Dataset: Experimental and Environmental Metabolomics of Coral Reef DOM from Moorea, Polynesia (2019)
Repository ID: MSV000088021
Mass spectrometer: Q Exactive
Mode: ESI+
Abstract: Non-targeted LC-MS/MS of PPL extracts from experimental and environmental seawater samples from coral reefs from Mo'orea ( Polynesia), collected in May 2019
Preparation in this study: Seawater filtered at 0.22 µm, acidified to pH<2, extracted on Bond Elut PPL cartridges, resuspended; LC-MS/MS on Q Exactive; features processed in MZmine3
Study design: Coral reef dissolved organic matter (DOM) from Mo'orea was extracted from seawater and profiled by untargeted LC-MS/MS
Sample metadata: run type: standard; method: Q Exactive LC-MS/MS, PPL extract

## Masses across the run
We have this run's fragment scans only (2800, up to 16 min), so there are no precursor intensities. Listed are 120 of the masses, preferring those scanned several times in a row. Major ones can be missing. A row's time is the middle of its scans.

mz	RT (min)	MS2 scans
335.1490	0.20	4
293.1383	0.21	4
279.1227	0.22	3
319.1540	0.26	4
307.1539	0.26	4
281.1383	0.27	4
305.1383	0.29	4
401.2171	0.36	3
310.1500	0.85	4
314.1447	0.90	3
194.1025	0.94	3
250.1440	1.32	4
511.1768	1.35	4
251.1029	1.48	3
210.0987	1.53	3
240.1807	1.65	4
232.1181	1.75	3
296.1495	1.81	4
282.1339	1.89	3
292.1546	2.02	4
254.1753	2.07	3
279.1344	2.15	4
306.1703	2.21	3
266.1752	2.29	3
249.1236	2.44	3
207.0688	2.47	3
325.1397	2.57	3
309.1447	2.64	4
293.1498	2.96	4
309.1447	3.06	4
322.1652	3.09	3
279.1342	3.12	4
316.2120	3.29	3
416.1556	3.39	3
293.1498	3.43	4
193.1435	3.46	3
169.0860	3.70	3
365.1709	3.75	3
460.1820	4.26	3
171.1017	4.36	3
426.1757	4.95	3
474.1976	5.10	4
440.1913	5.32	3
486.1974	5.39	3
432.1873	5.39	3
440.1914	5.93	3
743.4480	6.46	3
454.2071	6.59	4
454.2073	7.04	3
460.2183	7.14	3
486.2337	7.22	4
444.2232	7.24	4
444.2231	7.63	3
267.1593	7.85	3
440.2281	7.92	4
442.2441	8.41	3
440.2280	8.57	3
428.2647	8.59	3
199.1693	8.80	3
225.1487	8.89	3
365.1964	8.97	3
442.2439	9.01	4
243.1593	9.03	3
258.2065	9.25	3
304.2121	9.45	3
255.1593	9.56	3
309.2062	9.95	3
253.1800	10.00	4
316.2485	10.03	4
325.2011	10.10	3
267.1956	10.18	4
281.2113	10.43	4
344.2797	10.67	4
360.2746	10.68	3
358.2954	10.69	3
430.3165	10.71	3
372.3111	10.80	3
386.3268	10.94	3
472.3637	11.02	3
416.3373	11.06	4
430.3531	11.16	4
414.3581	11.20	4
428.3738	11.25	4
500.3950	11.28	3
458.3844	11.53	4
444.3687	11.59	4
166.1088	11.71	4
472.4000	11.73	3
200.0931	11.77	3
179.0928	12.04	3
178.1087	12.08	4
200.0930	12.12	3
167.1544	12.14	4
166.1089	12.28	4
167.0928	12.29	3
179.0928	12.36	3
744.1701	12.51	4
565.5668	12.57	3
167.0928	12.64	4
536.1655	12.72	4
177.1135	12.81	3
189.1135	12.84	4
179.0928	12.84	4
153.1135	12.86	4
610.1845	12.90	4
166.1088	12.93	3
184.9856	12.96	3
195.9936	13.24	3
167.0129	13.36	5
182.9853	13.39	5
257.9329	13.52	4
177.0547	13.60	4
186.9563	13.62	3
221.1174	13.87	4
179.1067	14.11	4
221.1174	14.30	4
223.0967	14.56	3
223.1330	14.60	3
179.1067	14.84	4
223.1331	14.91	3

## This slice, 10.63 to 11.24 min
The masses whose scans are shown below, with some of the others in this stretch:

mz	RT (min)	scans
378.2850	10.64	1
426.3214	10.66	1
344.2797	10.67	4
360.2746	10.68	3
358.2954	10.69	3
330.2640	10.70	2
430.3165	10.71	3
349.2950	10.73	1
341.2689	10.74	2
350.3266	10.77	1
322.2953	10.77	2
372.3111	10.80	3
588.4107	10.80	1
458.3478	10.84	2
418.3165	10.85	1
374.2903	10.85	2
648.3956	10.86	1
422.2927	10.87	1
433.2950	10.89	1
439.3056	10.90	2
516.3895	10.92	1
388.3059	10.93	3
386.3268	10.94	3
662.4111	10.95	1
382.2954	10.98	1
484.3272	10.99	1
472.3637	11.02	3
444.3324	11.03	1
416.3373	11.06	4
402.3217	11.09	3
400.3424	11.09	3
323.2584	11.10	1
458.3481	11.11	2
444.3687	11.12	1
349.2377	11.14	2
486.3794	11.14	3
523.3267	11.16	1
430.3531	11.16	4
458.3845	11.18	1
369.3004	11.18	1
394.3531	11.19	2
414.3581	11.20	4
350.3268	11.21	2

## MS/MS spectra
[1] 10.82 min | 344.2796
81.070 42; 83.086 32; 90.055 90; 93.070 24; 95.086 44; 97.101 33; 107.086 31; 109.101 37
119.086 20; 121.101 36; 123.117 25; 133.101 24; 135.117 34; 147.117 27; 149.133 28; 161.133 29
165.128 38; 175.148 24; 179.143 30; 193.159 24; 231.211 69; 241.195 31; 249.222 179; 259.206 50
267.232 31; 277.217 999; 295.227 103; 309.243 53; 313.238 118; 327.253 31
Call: Composition C19H38NO4+; not identified further.
Assigned peaks: 313.238 C18H33O4+; 309.243 C19H33O3+; 295.227 C18H31O3+; 277.217 C18H29O2+; 259.206 C18H27O+; 249.222 C17H29O+; 231.211 C17H27+; 95.086 C7H11+; 81.070 C6H9+

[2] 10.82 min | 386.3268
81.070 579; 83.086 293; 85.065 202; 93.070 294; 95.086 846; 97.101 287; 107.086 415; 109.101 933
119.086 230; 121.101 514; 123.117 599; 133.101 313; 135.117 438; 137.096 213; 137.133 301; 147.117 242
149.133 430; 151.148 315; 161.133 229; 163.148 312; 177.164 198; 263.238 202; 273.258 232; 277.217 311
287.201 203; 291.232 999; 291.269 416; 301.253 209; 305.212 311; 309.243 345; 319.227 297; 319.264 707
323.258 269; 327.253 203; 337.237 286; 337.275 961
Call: C22H44NO4+; most likely C22H40O4 as [M+NH4]+. No structure assigned. Likely class: Fatty Acyls.
Assigned peaks: 337.275 C21H37O3+; 327.253 C19H35O4+; 323.258 C20H35O3+; 319.264 C21H35O2+; 309.243 C19H33O3+; 301.253 C21H33O+; 291.269 C20H35O+; 291.232 C19H31O2+; 273.258 C20H33+; 177.164 C13H21+; 163.148 C12H19+; 161.133 C12H17+; 151.148 C11H19+; 149.133 C11H17+; 147.117 C11H15+; 137.133 C10H17+; 137.096 C9H13O+; 135.117 C10H15+; 133.101 C10H13+; 123.117 C9H15+; 121.101 C9H13+; 119.086 C9H11+; 109.101 C8H13+; 107.086 C8H11+; 97.101 C7H13+; 95.086 C7H11+; 93.070 C7H9+; 85.065 C5H9O+; 83.086 C6H11+; 81.070 C6H9+

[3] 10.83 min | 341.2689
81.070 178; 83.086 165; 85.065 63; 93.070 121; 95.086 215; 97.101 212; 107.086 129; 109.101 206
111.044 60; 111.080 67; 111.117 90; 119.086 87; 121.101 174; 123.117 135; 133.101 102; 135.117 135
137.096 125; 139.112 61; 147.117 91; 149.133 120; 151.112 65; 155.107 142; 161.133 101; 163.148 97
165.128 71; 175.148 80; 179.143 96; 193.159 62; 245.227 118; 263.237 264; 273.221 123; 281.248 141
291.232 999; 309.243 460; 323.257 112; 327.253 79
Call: Composition C20H37O4+; not identified further.
Assigned peaks: 327.253 C19H35O4+; 309.243 C19H33O3+; 291.232 C19H31O2+; 281.248 C18H33O2+; 273.221 C19H29O+; 263.237 C18H31O+; 245.227 C18H29+; 193.159 C13H21O+; 179.143 C12H19O+; 175.148 C13H19+; 165.128 C11H17O+; 163.148 C12H19+; 161.133 C12H17+; 155.107 C9H15O2+; 151.112 C10H15O+; 149.133 C11H17+; 147.117 C11H15+; 139.112 C9H15O+; 137.096 C9H13O+; 135.117 C10H15+; 133.101 C10H13+; 123.117 C9H15+; 121.101 C9H13+; 119.086 C9H11+; 111.117 C8H15+; 111.080 C7H11O+; 111.044 C6H7O2+; 109.101 C8H13+; 107.086 C8H11+; 97.101 C7H13+; 95.086 C7H11+; 93.070 C7H9+; 85.065 C5H9O+; 83.086 C6H11+; 81.070 C6H9+

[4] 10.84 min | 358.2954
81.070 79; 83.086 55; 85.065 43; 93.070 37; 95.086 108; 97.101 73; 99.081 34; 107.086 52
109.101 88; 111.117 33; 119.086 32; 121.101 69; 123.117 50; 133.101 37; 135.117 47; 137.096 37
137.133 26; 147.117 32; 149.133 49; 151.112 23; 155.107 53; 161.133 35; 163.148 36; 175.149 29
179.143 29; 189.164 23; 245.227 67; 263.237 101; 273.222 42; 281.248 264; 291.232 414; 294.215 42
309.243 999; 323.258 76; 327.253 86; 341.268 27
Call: C20H40NO4+; most likely C20H36O4 as [M+NH4]+. No structure assigned.
Assigned peaks: 327.253 C19H35O4+; 323.258 C20H35O3+; 309.243 C19H33O3+; 291.232 C19H31O2+; 281.248 C18H33O2+; 273.222 C19H29O+; 263.237 C18H31O+; 245.227 C18H29+; 155.107 C9H15O2+; 149.133 C11H17+; 135.117 C10H15+; 123.117 C9H15+; 121.101 C9H13+; 109.101 C8H13+; 107.086 C8H11+; 97.101 C7H13+; 95.086 C7H11+; 85.065 C5H9O+; 83.086 C6H11+; 81.070 C6H9+

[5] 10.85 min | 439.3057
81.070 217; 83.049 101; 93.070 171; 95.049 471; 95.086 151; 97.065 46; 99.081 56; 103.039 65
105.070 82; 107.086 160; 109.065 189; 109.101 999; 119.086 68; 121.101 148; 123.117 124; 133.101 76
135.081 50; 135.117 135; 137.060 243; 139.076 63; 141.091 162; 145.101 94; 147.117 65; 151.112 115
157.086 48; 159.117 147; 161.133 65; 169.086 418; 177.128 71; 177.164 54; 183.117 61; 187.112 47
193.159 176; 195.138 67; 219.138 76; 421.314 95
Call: C25H43O6+; most likely C25H42O6 as [M+H]+. No structure assigned.
Assigned peaks: 219.138 C14H19O2+; 195.138 C12H19O2+; 193.159 C13H21O+; 187.112 C13H15O+; 183.117 C14H15+; 177.164 C13H21+; 177.128 C12H17O+; 169.086 C9H13O3+; 161.133 C12H17+; 159.117 C12H15+; 157.086 C8H13O3+; 151.112 C10H15O+; 147.117 C11H15+; 145.101 C11H13+; 141.091 C8H13O2+; 139.076 C8H11O2+; 137.060 C8H9O2+; 135.117 C10H15+; 135.081 C9H11O+; 133.101 C10H13+; 123.117 C9H15+; 121.101 C9H13+; 119.086 C9H11+; 109.101 C8H13+; 109.065 C7H9O+; 107.086 C8H11+; 105.070 C8H9+; 103.039 C4H7O3+; 99.081 C6H11O+; 97.065 C6H9O+; 95.086 C7H11+; 95.049 C6H7O+; 93.070 C7H9+; 83.049 C5H7O+; 81.070 C6H9+

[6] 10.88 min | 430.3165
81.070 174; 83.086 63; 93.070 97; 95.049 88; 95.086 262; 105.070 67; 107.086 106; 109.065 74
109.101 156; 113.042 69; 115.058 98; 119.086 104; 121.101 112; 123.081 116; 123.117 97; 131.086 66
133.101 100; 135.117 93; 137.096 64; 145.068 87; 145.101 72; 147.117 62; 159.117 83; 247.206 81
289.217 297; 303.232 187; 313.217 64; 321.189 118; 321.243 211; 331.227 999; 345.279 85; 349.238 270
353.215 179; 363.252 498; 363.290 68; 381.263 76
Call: C23H44NO6+; most likely C23H40O6 as [M+NH4]+. No structure assigned.
Assigned peaks: 363.252 C22H35O4+; 349.238 C21H33O4+; 331.227 C21H31O3+; 321.243 C20H33O3+; 313.217 C21H29O2+; 303.232 C20H31O2+; 159.117 C12H15+; 147.117 C11H15+; 145.101 C11H13+; 137.096 C9H13O+; 135.117 C10H15+; 133.101 C10H13+; 131.086 C10H11+; 123.117 C9H15+; 123.081 C8H11O+; 121.101 C9H13+; 119.086 C9H11+; 109.101 C8H13+; 109.065 C7H9O+; 107.086 C8H11+; 105.070 C8H9+; 95.086 C7H11+; 95.049 C6H7O+; 93.070 C7H9+; 83.086 C6H11+; 81.070 C6H9+

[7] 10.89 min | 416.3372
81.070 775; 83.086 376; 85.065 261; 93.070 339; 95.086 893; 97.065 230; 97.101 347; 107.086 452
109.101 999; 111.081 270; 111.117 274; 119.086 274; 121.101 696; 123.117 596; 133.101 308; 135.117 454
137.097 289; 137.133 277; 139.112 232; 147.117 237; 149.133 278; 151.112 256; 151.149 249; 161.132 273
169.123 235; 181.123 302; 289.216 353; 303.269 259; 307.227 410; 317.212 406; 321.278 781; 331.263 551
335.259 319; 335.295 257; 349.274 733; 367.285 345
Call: C23H46NO5+; most likely C23H42O5 as [M+NH4]+. No structure assigned.
Assigned peaks: 367.285 C22H39O4+; 349.274 C22H37O3+; 335.295 C22H39O2+; 335.259 C21H35O3+; 331.263 C22H35O2+; 303.269 C21H35O+; 181.123 C11H17O2+; 169.123 C10H17O2+; 161.132 C12H17+; 151.149 C11H19+; 151.112 C10H15O+; 149.133 C11H17+; 147.117 C11H15+; 139.112 C9H15O+; 137.133 C10H17+; 137.097 C9H13O+; 135.117 C10H15+; 133.101 C10H13+; 123.117 C9H15+; 121.101 C9H13+; 119.086 C9H11+; 111.117 C8H15+; 111.081 C7H11O+; 109.101 C8H13+; 107.086 C8H11+; 97.101 C7H13+; 97.065 C6H9O+; 95.086 C7H11+; 93.070 C7H9+; 85.065 C5H9O+; 83.086 C6H11+; 81.070 C6H9+

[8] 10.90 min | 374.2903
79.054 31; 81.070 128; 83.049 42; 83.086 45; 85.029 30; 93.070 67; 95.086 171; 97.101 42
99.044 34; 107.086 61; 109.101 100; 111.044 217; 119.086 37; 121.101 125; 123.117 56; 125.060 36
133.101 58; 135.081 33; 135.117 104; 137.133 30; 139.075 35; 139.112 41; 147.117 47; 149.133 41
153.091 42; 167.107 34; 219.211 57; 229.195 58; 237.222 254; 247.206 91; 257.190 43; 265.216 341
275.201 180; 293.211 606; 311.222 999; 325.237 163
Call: C20H40NO5+; most likely C20H36O5 as [M+NH4]+. No structure assigned.
Assigned peaks: 325.237 C19H33O4+; 311.222 C18H31O4+; 293.211 C18H29O3+; 275.201 C18H27O2+; 265.216 C17H29O2+; 257.190 C18H25O+; 247.206 C17H27O+; 237.222 C16H29O+; 229.195 C17H25+; 153.091 C9H13O2+; 149.133 C11H17+; 147.117 C11H15+; 139.112 C9H15O+; 135.117 C10H15+; 133.101 C10H13+; 123.117 C9H15+; 121.101 C9H13+; 111.044 C6H7O2+; 109.101 C8H13+; 107.086 C8H11+; 97.101 C7H13+; 95.086 C7H11+; 93.070 C7H9+; 83.086 C6H11+; 83.049 C5H7O+; 81.070 C6H9+

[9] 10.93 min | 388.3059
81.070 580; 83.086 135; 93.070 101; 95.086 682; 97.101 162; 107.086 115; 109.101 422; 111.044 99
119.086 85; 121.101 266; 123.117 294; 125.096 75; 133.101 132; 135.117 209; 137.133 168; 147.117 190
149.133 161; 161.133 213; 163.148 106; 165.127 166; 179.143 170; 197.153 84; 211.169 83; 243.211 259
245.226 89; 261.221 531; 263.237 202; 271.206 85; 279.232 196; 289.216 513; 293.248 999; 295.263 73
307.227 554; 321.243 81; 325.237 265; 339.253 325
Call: Composition C21H42NO5+; not identified further.
Assigned peaks: 339.253 C20H35O4+; 325.237 C19H33O4+; 321.243 C20H33O3+; 307.227 C19H31O3+; 295.263 C19H35O2+; 293.248 C19H33O2+; 289.216 C19H29O2+; 279.232 C18H31O2+; 271.206 C19H27O+; 263.237 C18H31O+; 261.221 C18H29O+; 245.226 C18H29+; 243.211 C18H27+; 211.169 C13H23O2+; 197.153 C12H21O2+; 179.143 C12H19O+; 165.127 C11H17O+; 163.148 C12H19+; 161.133 C12H17+; 149.133 C11H17+; 147.117 C11H15+; 137.133 C10H17+; 135.117 C10H15+; 133.101 C10H13+; 125.096 C8H13O+; 123.117 C9H15+; 121.101 C9H13+; 119.086 C9H11+; 111.044 C6H7O2+; 109.101 C8H13+; 107.086 C8H11+; 97.101 C7H13+; 95.086 C7H11+; 93.070 C7H9+; 83.086 C6H11+; 81.070 C6H9+

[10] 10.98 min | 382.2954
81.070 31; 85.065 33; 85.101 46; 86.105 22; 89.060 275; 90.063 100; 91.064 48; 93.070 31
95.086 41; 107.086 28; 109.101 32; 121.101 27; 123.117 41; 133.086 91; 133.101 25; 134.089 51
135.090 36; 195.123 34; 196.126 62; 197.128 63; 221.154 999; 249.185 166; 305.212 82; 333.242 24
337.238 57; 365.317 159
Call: C22H40NO4+; most likely C22H36O4 as [M+NH4]+. No structure assigned.
Assigned peaks: 337.238 C20H33O4+; 305.212 C19H29O3+; 249.185 C16H25O2+; 221.154 C14H21O2+; 123.117 C9H15+; 95.086 C7H11+; 85.101 C6H13+

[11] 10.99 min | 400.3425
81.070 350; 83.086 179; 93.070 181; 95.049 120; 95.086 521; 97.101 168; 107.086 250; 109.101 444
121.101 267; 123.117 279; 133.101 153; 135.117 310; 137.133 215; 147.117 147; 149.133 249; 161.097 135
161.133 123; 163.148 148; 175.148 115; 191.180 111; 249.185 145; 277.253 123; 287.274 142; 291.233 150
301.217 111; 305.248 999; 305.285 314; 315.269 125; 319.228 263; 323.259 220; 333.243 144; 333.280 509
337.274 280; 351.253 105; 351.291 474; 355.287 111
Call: Composition C23H46NO4+; not identified further.
Assigned peaks: 351.291 C22H39O3+; 337.274 C21H37O3+; 333.280 C22H37O2+; 323.259 C20H35O3+; 315.269 C22H35O+; 305.285 C21H37O+; 305.248 C20H33O2+; 287.274 C21H35+; 191.180 C14H23+; 175.148 C13H19+; 163.148 C12H19+; 161.133 C12H17+; 161.097 C11H13O+; 149.133 C11H17+; 147.117 C11H15+; 137.133 C10H17+; 135.117 C10H15+; 133.101 C10H13+; 123.117 C9H15+; 121.101 C9H13+; 109.101 C8H13+; 107.086 C8H11+; 97.101 C7H13+; 95.086 C7H11+; 95.049 C6H7O+; 93.070 C7H9+; 83.086 C6H11+; 81.070 C6H9+

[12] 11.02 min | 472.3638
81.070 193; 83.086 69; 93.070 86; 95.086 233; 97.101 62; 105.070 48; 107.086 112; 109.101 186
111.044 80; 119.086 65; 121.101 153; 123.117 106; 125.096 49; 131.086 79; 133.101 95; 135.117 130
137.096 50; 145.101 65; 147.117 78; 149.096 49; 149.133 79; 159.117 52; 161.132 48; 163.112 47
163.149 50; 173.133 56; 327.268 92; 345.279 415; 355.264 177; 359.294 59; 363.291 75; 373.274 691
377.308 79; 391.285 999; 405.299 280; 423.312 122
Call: C26H50NO6+; most likely C26H46O6 as [M+NH4]+. No structure assigned.
Assigned peaks: 423.312 C25H43O5+; 405.299 C25H41O4+; 391.285 C24H39O4+; 373.274 C24H37O3+; 359.294 C24H39O2+; 355.264 C24H35O2+; 345.279 C23H37O2+; 327.268 C23H35O+; 173.133 C13H17+; 163.149 C12H19+; 163.112 C11H15O+; 161.132 C12H17+; 159.117 C12H15+; 149.133 C11H17+; 149.096 C10H13O+; 147.117 C11H15+; 145.101 C11H13+; 137.096 C9H13O+; 135.117 C10H15+; 133.101 C10H13+; 131.086 C10H11+; 125.096 C8H13O+; 123.117 C9H15+; 121.101 C9H13+; 119.086 C9H11+; 111.044 C6H7O2+; 109.101 C8H13+; 107.086 C8H11+; 105.070 C8H9+; 97.101 C7H13+; 95.086 C7H11+; 93.070 C7H9+; 83.086 C6H11+; 81.070 C6H9+

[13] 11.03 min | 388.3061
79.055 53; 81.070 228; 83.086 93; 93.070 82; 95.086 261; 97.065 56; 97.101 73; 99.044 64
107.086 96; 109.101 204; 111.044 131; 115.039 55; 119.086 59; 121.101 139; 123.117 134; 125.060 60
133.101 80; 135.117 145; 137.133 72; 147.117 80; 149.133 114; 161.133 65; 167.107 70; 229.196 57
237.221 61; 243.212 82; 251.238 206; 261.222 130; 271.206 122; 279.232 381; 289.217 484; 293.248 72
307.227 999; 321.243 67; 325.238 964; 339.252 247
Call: C21H42NO5+; most likely C21H38O5 as [M+NH4]+. No structure assigned.
Assigned peaks: 325.238 C19H33O4+; 321.243 C20H33O3+; 307.227 C19H31O3+; 293.248 C19H33O2+; 289.217 C19H29O2+; 279.232 C18H31O2+; 271.206 C19H27O+; 261.222 C18H29O+; 251.238 C17H31O+; 243.212 C18H27+; 237.221 C16H29O+; 167.107 C10H15O2+; 161.133 C12H17+; 149.133 C11H17+; 147.117 C11H15+; 137.133 C10H17+; 135.117 C10H15+; 133.101 C10H13+; 125.060 C7H9O2+; 123.117 C9H15+; 121.101 C9H13+; 119.086 C9H11+; 115.039 C5H7O3+; 111.044 C6H7O2+; 109.101 C8H13+; 107.086 C8H11+; 99.044 C5H7O2+; 97.101 C7H13+; 97.065 C6H9O+; 95.086 C7H11+; 93.070 C7H9+; 83.086 C6H11+; 81.070 C6H9+; 79.055 C6H7+

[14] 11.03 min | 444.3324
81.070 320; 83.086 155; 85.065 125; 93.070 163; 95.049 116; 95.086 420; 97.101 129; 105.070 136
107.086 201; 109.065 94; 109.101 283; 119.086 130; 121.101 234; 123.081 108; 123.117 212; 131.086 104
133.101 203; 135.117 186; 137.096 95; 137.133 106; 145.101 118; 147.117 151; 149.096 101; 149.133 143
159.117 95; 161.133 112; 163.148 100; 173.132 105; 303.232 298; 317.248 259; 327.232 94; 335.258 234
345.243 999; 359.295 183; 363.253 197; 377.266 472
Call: C24H46NO6+; most likely C24H42O6 as [M+NH4]+. No structure assigned.
Assigned peaks: 363.253 C22H35O4+; 345.243 C22H33O3+; 335.258 C21H35O3+; 327.232 C22H31O2+; 317.248 C21H33O2+; 173.132 C13H17+; 163.148 C12H19+; 161.133 C12H17+; 159.117 C12H15+; 149.133 C11H17+; 149.096 C10H13O+; 147.117 C11H15+; 145.101 C11H13+; 137.133 C10H17+; 137.096 C9H13O+; 135.117 C10H15+; 133.101 C10H13+; 131.086 C10H11+; 123.117 C9H15+; 123.081 C8H11O+; 121.101 C9H13+; 119.086 C9H11+; 109.101 C8H13+; 109.065 C7H9O+; 107.086 C8H11+; 105.070 C8H9+; 97.101 C7H13+; 95.086 C7H11+; 95.049 C6H7O+; 93.070 C7H9+; 85.065 C5H9O+; 83.086 C6H11+; 81.070 C6H9+

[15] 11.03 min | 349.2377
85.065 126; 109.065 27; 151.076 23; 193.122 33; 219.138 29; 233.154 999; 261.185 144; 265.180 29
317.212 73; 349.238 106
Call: Composition C21H33O4+; not identified further.
Assigned peaks: 349.238 precursor; 317.212 C20H29O3+; 261.185 C17H25O2+; 233.154 C15H21O2+; 85.065 C5H9O+

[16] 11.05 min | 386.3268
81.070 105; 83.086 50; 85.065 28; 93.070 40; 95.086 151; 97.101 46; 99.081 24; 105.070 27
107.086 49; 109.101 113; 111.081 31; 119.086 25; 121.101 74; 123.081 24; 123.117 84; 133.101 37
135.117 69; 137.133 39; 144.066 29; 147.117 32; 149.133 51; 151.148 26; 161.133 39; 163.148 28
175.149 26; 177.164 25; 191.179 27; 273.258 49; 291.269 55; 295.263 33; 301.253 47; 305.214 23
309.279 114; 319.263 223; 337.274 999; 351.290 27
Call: Composition C22H44NO4+; not identified further. Likely class: Fatty Acyls.
Assigned peaks: 337.274 C21H37O3+; 319.263 C21H35O2+; 309.279 C20H37O2+; 301.253 C21H33O+; 291.269 C20H35O+; 273.258 C20H33+; 149.133 C11H17+; 135.117 C10H15+; 123.117 C9H15+; 121.101 C9H13+; 109.101 C8H13+; 107.086 C8H11+; 97.101 C7H13+; 95.086 C7H11+; 93.070 C7H9+; 83.086 C6H11+; 81.070 C6H9+

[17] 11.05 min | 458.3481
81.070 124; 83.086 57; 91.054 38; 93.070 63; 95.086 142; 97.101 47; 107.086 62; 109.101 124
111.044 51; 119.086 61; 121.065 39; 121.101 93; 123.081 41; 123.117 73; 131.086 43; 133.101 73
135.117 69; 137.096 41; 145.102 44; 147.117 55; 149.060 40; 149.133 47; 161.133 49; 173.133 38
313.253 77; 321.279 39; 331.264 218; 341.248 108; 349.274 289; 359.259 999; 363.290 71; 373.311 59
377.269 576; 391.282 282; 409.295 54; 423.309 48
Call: C25H48NO6+; most likely C25H44O6 as [M+NH4]+. No structure assigned.
Assigned peaks: 409.295 C24H41O5+; 377.269 C23H37O4+; 363.290 C23H39O3+; 359.259 C23H35O3+; 349.274 C22H37O3+; 341.248 C23H33O2+; 331.264 C22H35O2+; 313.253 C22H33O+; 161.133 C12H17+; 149.133 C11H17+; 147.117 C11H15+; 145.102 C11H13+; 137.096 C9H13O+; 135.117 C10H15+; 133.101 C10H13+; 131.086 C10H11+; 123.117 C9H15+; 123.081 C8H11O+; 121.101 C9H13+; 119.086 C9H11+; 111.044 C6H7O2+; 109.101 C8H13+; 107.086 C8H11+; 97.101 C7H13+; 95.086 C7H11+; 93.070 C7H9+; 83.086 C6H11+; 81.070 C6H9+

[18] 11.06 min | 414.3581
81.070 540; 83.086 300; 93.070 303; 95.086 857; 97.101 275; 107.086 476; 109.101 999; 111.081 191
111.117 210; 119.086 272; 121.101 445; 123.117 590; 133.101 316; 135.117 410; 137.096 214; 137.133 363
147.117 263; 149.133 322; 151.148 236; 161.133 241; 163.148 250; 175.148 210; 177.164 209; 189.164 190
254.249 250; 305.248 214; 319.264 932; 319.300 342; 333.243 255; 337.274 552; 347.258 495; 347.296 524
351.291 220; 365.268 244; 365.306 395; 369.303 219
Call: Composition C24H48NO4+; not identified further.
Assigned peaks: 365.306 C23H41O3+; 351.291 C22H39O3+; 347.296 C23H39O2+; 337.274 C21H37O3+; 319.300 C22H39O+; 319.264 C21H35O2+; 254.249 C16H32NO+; 189.164 C14H21+; 177.164 C13H21+; 175.148 C13H19+; 163.148 C12H19+; 161.133 C12H17+; 151.148 C11H19+; 149.133 C11H17+; 147.117 C11H15+; 137.133 C10H17+; 137.096 C9H13O+; 135.117 C10H15+; 133.101 C10H13+; 123.117 C9H15+; 121.101 C9H13+; 119.086 C9H11+; 111.117 C8H15+; 111.081 C7H11O+; 109.101 C8H13+; 107.086 C8H11+; 97.101 C7H13+; 95.086 C7H11+; 93.070 C7H9+; 83.086 C6H11+; 81.070 C6H9+

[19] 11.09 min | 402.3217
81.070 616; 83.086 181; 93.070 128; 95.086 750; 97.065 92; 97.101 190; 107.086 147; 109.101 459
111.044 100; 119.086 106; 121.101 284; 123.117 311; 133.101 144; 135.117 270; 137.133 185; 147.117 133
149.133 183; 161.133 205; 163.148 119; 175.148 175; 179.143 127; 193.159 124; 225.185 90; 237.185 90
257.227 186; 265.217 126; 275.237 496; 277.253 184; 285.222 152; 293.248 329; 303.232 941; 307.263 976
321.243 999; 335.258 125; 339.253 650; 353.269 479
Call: Composition C22H44NO5+; not identified further.
Assigned peaks: 353.269 C21H37O4+; 339.253 C20H35O4+; 335.258 C21H35O3+; 321.243 C20H33O3+; 307.263 C20H35O2+; 303.232 C20H31O2+; 293.248 C19H33O2+; 285.222 C20H29O+; 277.253 C19H33O+; 275.237 C19H31O+; 257.227 C19H29+; 225.185 C14H25O2+; 193.159 C13H21O+; 179.143 C12H19O+; 175.148 C13H19+; 163.148 C12H19+; 161.133 C12H17+; 149.133 C11H17+; 147.117 C11H15+; 137.133 C10H17+; 135.117 C10H15+; 133.101 C10H13+; 123.117 C9H15+; 121.101 C9H13+; 119.086 C9H11+; 111.044 C6H7O2+; 109.101 C8H13+; 107.086 C8H11+; 97.101 C7H13+; 97.065 C6H9O+; 95.086 C7H11+; 93.070 C7H9+; 83.086 C6H11+; 81.070 C6H9+

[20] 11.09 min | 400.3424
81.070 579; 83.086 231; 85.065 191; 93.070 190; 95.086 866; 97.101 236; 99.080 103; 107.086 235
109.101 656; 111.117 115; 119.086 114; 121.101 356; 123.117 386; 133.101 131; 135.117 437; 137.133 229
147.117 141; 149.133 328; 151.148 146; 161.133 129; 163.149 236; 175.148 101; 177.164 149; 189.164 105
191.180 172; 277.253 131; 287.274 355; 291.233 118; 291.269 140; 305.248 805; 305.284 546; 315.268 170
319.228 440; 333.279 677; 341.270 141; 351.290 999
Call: Composition C23H46NO4+; not identified further.
Assigned peaks: 351.290 C22H39O3+; 341.270 C20H37O4+; 333.279 C22H37O2+; 305.284 C21H37O+; 305.248 C20H33O2+; 291.269 C20H35O+; 287.274 C21H35+; 191.180 C14H23+; 189.164 C14H21+; 177.164 C13H21+; 175.148 C13H19+; 163.149 C12H19+; 161.133 C12H17+; 151.148 C11H19+; 149.133 C11H17+; 147.117 C11H15+; 137.133 C10H17+; 135.117 C10H15+; 133.101 C10H13+; 123.117 C9H15+; 121.101 C9H13+; 119.086 C9H11+; 111.117 C8H15+; 109.101 C8H13+; 107.086 C8H11+; 99.080 C6H11O+; 97.101 C7H13+; 95.086 C7H11+; 93.070 C7H9+; 85.065 C5H9O+; 83.086 C6H11+; 81.070 C6H9+

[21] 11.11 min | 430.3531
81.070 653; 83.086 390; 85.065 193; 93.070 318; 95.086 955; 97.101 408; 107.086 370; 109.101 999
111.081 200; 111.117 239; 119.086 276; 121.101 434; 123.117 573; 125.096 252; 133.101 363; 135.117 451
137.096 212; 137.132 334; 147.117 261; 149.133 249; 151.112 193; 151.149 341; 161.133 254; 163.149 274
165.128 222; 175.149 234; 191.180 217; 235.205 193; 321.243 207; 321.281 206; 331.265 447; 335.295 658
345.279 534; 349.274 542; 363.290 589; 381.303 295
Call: C24H48NO5+; most likely C24H44O5 as [M+NH4]+. No structure assigned.
Assigned peaks: 363.290 C23H39O3+; 349.274 C22H37O3+; 345.279 C23H37O2+; 335.295 C22H39O2+; 235.205 C16H27O+; 191.180 C14H23+; 175.149 C13H19+; 165.128 C11H17O+; 163.149 C12H19+; 161.133 C12H17+; 151.149 C11H19+; 151.112 C10H15O+; 149.133 C11H17+; 147.117 C11H15+; 137.132 C10H17+; 137.096 C9H13O+; 135.117 C10H15+; 133.101 C10H13+; 125.096 C8H13O+; 123.117 C9H15+; 121.101 C9H13+; 119.086 C9H11+; 111.117 C8H15+; 111.081 C7H11O+; 109.101 C8H13+; 107.086 C8H11+; 97.101 C7H13+; 95.086 C7H11+; 93.070 C7H9+; 85.065 C5H9O+; 83.086 C6H11+; 81.070 C6H9+

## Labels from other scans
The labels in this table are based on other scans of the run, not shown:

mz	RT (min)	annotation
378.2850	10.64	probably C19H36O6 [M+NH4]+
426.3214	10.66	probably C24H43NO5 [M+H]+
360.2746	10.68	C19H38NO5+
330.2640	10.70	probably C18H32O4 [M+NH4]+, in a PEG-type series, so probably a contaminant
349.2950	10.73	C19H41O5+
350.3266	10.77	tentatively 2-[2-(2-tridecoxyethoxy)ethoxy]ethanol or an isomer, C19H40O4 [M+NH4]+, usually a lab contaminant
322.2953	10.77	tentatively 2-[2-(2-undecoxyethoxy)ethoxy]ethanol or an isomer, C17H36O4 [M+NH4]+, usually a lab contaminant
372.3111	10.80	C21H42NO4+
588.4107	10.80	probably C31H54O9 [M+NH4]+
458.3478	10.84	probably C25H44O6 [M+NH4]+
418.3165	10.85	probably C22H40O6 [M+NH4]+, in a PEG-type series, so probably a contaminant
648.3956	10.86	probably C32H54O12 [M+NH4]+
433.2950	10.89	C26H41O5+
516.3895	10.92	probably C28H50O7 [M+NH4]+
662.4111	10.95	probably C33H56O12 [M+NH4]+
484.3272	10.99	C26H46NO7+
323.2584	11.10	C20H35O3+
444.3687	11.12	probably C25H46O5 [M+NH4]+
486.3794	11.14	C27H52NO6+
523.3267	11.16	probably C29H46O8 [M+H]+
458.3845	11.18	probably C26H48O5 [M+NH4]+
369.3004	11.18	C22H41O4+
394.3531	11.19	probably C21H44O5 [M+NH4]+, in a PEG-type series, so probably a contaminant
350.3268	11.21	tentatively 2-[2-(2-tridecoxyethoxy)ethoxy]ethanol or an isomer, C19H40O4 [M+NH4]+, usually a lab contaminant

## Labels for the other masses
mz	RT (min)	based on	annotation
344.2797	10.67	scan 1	C19H38NO4+
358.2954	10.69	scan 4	probably C20H36O4 [M+NH4]+
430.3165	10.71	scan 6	probably C23H40O6 [M+NH4]+
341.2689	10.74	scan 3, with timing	probably [M+H]+ of the molecule that gives 358.2954 (C20H36O4)
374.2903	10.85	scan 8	probably C20H36O5 [M+NH4]+, in a PEG-type series, so probably a contaminant
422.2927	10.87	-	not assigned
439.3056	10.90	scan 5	probably C25H42O6 [M+H]+
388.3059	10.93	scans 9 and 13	probably C21H38O5 [M+NH4]+
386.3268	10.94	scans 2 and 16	probably C22H40O4 [M+NH4]+
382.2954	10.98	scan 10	probably C22H36O4 [M+NH4]+
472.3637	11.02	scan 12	probably C26H46O6 [M+NH4]+
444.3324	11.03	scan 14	probably C24H42O6 [M+NH4]+, in a PEG-type series, so probably a contaminant
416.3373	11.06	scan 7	probably C23H42O5 [M+NH4]+
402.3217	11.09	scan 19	C22H44NO5+
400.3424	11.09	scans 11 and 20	C23H46NO4+
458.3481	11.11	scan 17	probably C25H44O6 [M+NH4]+
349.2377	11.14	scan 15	C21H33O4+
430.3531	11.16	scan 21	probably C24H44O5 [M+NH4]+
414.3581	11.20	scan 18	C24H48NO4+

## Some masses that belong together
- At 10.69 min, 2 masses probably come from one molecule, C20H36O4: 358.2954 [M+NH4]+ and 341.2689 [M+H]+.